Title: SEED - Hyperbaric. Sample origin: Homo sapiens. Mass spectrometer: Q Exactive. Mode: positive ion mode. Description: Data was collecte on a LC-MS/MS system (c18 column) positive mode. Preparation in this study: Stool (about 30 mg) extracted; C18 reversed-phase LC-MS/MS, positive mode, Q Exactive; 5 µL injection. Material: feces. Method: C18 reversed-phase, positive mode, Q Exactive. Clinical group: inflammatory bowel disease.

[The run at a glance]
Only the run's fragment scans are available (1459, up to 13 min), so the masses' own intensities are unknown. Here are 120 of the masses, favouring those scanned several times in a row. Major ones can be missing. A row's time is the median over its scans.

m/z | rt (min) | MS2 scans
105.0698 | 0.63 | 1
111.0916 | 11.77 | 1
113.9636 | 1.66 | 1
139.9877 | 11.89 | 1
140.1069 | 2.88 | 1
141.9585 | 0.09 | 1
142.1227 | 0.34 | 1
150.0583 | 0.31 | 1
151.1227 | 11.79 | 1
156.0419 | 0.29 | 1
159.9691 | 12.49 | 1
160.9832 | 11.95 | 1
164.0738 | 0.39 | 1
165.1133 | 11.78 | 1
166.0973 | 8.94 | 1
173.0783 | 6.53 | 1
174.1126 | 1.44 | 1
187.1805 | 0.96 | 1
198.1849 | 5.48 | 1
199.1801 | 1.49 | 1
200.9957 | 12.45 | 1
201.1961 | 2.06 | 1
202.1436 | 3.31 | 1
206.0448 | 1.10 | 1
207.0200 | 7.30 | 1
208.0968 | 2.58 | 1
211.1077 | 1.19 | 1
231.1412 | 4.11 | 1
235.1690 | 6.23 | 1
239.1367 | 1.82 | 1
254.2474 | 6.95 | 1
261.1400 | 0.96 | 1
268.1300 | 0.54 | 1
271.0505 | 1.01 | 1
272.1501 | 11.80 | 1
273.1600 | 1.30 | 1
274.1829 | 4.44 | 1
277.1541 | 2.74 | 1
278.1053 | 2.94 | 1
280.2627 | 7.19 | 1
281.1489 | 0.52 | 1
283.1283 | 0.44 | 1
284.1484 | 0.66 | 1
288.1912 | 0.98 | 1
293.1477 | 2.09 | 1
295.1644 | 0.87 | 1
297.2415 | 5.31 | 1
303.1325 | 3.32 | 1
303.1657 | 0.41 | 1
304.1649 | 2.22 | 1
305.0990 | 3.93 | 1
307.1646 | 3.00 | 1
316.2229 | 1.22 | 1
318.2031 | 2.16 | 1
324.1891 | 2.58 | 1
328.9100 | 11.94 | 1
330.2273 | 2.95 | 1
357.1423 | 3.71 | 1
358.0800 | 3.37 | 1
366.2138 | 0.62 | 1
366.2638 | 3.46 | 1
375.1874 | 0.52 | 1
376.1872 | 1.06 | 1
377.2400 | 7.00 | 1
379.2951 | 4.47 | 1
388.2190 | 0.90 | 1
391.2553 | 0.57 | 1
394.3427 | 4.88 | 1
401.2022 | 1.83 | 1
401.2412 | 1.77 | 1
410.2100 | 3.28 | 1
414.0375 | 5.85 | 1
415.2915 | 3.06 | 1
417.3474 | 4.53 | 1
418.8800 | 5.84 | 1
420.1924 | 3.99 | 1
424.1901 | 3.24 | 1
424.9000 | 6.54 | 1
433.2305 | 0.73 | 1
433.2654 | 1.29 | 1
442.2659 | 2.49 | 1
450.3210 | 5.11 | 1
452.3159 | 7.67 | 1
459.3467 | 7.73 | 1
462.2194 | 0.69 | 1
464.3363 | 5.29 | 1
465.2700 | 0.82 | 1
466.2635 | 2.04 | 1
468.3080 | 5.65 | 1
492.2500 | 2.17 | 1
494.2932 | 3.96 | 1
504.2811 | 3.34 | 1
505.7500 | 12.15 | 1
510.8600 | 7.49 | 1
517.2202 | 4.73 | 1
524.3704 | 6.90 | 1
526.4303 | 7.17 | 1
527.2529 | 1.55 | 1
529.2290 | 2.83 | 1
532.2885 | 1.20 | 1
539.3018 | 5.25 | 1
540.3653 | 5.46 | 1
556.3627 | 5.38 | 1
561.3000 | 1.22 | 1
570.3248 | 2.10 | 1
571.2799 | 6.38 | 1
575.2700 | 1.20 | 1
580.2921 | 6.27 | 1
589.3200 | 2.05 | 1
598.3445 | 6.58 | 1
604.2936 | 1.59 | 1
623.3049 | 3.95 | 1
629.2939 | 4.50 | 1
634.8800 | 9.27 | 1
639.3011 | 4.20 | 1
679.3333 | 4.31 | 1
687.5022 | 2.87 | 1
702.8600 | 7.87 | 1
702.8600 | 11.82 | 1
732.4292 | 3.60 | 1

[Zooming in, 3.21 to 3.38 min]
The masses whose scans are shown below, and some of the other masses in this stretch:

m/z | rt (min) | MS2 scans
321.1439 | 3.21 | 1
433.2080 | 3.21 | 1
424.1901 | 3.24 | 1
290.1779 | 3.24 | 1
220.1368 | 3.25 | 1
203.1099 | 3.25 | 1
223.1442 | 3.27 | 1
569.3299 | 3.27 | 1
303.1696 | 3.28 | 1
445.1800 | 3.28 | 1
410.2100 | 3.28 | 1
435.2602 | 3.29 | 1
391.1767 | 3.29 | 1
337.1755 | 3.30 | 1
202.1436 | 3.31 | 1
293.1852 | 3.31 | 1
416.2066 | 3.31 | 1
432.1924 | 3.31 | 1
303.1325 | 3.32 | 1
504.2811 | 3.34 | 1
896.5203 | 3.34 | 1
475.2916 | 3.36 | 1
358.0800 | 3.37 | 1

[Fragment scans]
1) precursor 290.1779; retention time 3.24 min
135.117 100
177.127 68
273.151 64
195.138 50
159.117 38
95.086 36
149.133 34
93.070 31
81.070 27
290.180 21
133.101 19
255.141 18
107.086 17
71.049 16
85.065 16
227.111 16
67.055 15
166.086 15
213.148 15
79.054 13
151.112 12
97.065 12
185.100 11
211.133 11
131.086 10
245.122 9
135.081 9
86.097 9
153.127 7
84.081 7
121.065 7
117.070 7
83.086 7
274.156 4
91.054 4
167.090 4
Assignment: Fragments: 273.151 C14H25O3S+, 195.138 C12H19O2+, 177.127 C12H17O+, 159.117 C12H15+, 135.117 C10H15+, 95.086 C7H11+. Formula only (level 4): ion C14H28NO3S+; adduct uncertain.

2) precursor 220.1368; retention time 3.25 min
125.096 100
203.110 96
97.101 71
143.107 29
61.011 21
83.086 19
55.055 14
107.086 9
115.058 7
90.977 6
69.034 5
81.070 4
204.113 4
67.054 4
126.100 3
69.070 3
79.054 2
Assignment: Assigned product ions: 203.110 C10H19O2S+, 125.096 C8H13O+. Composition C10H22NO2S+; not identified further.

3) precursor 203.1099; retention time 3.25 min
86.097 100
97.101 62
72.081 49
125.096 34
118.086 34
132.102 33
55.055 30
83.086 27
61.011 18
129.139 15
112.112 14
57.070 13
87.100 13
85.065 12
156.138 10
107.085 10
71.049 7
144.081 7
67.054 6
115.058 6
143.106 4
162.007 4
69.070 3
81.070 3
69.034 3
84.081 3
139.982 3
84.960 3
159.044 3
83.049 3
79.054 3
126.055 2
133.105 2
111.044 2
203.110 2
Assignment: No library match. No formula scored well. Small ions: 129.139 C7H17N2+, 125.096 C8H13O+, 97.101 C7H13+, 83.086 C6H11+, 55.055 C4H7+.

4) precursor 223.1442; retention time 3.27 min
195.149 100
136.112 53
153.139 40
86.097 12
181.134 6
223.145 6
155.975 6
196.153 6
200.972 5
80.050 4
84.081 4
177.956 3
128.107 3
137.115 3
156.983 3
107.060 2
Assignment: Fragments: 195.149 C11H19N2O+, 181.134 C10H17N2O+, 153.139 C9H17N2+, 136.112 C9H14N+, 86.097 C5H12N+, 80.050 C5H6N+. Ion formula probably C12H19N2O2+.

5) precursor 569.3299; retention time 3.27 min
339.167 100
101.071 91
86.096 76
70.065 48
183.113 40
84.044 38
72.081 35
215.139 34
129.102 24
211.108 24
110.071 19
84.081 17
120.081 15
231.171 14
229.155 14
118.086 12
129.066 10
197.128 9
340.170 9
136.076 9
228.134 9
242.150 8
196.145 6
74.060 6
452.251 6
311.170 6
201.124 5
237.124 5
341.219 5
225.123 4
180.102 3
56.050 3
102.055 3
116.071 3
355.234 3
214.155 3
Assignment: Fragment formulas: 339.167 C15H23N4O5+, 101.071 C4H9N2O+. C26H45N6O8+; most likely C26H44N6O8 as [M+H]+. No structure assigned.
Structure candidates for C26H44N6O8 [M+H]+, most likely first: 0.06 CCC(C)C(NC(=O)C(CCC(N)=O)NC(=O)C(NC(=O)C1CCC(=O)N1)C(C)C)C(=O)NC(C(=O)O)C(C)C (in silico); 0.05 CC(C)CC(NC(=O)C(CCC(N)=O)NC(=O)C(NC(=O)C1CCC(=O)N1)C(C)C)C(=O)NC(C(=O)O)C(C)C (in silico); 0.89 other

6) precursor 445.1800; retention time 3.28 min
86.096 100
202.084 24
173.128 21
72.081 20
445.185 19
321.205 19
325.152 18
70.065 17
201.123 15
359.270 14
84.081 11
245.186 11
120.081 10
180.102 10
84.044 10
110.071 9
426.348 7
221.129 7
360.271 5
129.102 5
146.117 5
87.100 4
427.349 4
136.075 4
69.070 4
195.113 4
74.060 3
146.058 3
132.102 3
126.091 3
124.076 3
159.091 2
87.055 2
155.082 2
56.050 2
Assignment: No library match. No formula scored well. Small ions: 173.128 C8H17N2O2+, 86.096 C5H12N+, 84.081 C5H10N+, 72.081 C4H10N+, 70.065 C4H8N+. Often a marker: 86.096 (leucine or isoleucine immonium), 70.065 (proline immonium); isomers are possible.

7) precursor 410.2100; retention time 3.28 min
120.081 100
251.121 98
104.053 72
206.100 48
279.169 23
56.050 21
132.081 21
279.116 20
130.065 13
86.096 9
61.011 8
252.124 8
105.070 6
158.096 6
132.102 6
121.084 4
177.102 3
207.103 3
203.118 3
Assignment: Peaks explained: 251.121 C13H19N2OS+, 206.100 C12H16NS+, 120.081 C8H10N+, 104.053 C4H10NS+. [M+H]+ of C20H31N3O4S; a weak lead is Met-Phe-Leu, CSCCC(N)C(=O)NC(Cc1ccccc1)C(=O)NC(CC(C)C)C(=O)O or something close to it.

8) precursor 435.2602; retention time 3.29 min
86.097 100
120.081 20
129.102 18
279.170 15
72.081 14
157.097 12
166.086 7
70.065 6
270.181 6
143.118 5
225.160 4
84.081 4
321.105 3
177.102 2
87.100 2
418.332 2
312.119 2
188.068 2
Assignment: Assigned product ions: 129.102 C6H13N2O+, 120.081 C8H10N+, 86.097 C5H12N+. C22H35N4O5+; most likely C22H34N4O5 as [M+H]+. No structure assigned. Likely class: Polypeptides.
Structure candidates for C22H34N4O5 [M+H]+, most likely first: 0.14 CC(C)CC(NC(=O)CNC(=O)C(N)C(C)C)C(=O)NC(Cc1ccccc1)C(=O)O (in silico); 0.86 other

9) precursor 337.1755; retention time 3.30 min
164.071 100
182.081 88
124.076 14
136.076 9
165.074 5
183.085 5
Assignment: Ion formula probably C17H25N2O5+. Another ion of the same compound would help confirm this.

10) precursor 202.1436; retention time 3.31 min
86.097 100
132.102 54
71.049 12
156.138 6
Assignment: Assigned product ions: 156.138 C9H18NO+, 132.102 C6H14NO2+, 86.097 C5H12N+, 71.049 C4H7O+. C10H20NO3+; most likely C10H19NO3 as [M+H]+. No structure assigned. Likely class: Carboxylic acids and derivatives.

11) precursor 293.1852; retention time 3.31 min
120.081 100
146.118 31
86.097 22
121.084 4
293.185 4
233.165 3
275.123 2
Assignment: Fragments: 146.118 C7H16NO2+, 120.081 C8H10N+, 86.097 C5H12N+. C16H25N2O3+; most likely C16H24N2O3 as [M+H]+. No structure assigned.
Structure candidates for C16H24N2O3 [M+H]+, most likely first: 0.46 COC(=O)C(CC(C)C)NC(=O)C(N)Cc1ccccc1; 0.07 COC(=O)C(Cc1ccccc1)NC(=O)C(N)CC(C)C; 0.03 CCC(C)C(NC(=O)C(N)Cc1ccccc1)C(=O)OC (in silico); 0.44 other

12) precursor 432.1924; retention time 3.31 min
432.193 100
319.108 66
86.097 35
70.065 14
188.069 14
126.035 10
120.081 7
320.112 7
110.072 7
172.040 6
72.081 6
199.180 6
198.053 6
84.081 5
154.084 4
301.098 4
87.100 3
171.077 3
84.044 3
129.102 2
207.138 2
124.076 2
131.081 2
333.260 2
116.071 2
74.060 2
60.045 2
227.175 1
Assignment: Elutes with scan 7, and the two masses fit one molecule, C20H31N3O4S, as [M+H]+ there and [M+Na]+ here. From this scan alone: [M+Na]+ of C20H31N3O4S; a weak lead is Met-Leu-Phe acetate salt, CSCCC(N)C(=O)NC(CC(C)C)C(=O)NC(Cc1ccccc1)C(=O)O or something close to it. Likely class: Polypeptides. Another ion of the same compound would help confirm this.

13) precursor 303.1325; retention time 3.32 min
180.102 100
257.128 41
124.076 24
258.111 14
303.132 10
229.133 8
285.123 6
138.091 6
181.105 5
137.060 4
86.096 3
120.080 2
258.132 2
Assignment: Ion formula probably C16H19N2O4+. The call may need more than this one scan.

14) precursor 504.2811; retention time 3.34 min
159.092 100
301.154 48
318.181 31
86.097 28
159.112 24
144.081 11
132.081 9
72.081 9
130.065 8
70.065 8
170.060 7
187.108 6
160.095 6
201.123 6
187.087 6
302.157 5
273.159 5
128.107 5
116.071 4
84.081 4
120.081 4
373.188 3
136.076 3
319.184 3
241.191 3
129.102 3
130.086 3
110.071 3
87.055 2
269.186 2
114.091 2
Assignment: Assigned ions: 301.154 C17H21N2O3+, 159.092 C10H11N2+. C25H38N5O6+; most likely C25H37N5O6 as [M+H]+. No structure assigned.
Structure candidates for C25H37N5O6 [M+H]+, most likely first: 0.08 CCC(C)C(NC(=O)C(Cc1c[nH]c2ccccc12)NC(=O)C(NC(=O)C(N)CO)C(C)C)C(=O)O (in silico); 0.04 CC(C)CC(NC(=O)C(Cc1c[nH]c2ccccc12)NC(=O)C(NC(=O)C(N)CO)C(C)C)C(=O)O (in silico); 0.88 other

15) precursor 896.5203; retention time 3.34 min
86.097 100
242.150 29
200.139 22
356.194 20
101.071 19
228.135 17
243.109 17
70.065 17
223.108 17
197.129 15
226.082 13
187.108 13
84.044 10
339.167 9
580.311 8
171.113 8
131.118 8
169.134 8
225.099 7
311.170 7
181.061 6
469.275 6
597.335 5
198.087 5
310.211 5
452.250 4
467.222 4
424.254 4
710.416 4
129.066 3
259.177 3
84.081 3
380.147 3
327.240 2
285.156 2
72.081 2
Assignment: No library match. No formula scored well. Small ions: 171.113 C8H15N2O2+, 101.071 C4H9N2O+, 86.097 C5H12N+, 84.044 C4H6NO+, 70.065 C4H8N+. Often a marker: 86.097 (leucine or isoleucine immonium), 70.065 (proline immonium); isomers are possible.

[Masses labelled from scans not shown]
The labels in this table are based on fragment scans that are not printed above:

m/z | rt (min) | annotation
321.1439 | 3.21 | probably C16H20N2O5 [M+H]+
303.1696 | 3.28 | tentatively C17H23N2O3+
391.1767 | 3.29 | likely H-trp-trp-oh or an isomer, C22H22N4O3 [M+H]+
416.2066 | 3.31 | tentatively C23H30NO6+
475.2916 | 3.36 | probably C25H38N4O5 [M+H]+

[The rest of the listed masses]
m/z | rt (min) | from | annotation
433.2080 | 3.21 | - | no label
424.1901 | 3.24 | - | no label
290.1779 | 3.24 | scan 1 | C14H28NO3S+
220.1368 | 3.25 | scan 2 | C10H22NO2S+
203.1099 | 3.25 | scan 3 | no label
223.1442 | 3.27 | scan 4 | tentatively C12H19N2O2+
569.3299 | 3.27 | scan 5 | probably C26H44N6O8 [M+H]+
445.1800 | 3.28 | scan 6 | no label
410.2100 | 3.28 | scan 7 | tentatively Met-Phe-Leu or an isomer, C20H31N3O4S [M+H]+
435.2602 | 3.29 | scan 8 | probably C22H34N4O5 [M+H]+
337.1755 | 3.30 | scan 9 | tentatively C17H25N2O5+
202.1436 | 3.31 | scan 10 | probably C10H19NO3 [M+H]+
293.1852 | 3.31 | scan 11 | probably C16H24N2O3 [M+H]+
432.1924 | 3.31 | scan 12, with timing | tentatively Met-Leu-Phe acetate salt or an isomer, C20H31N3O4S [M+Na]+, though it may just be [M+Na]+ of the molecule that gives 410.2100 (tentatively Met-Phe-Leu or an isomer)
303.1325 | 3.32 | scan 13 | tentatively C16H19N2O4+
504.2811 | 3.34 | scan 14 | probably C25H37N5O6 [M+H]+
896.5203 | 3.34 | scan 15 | no label
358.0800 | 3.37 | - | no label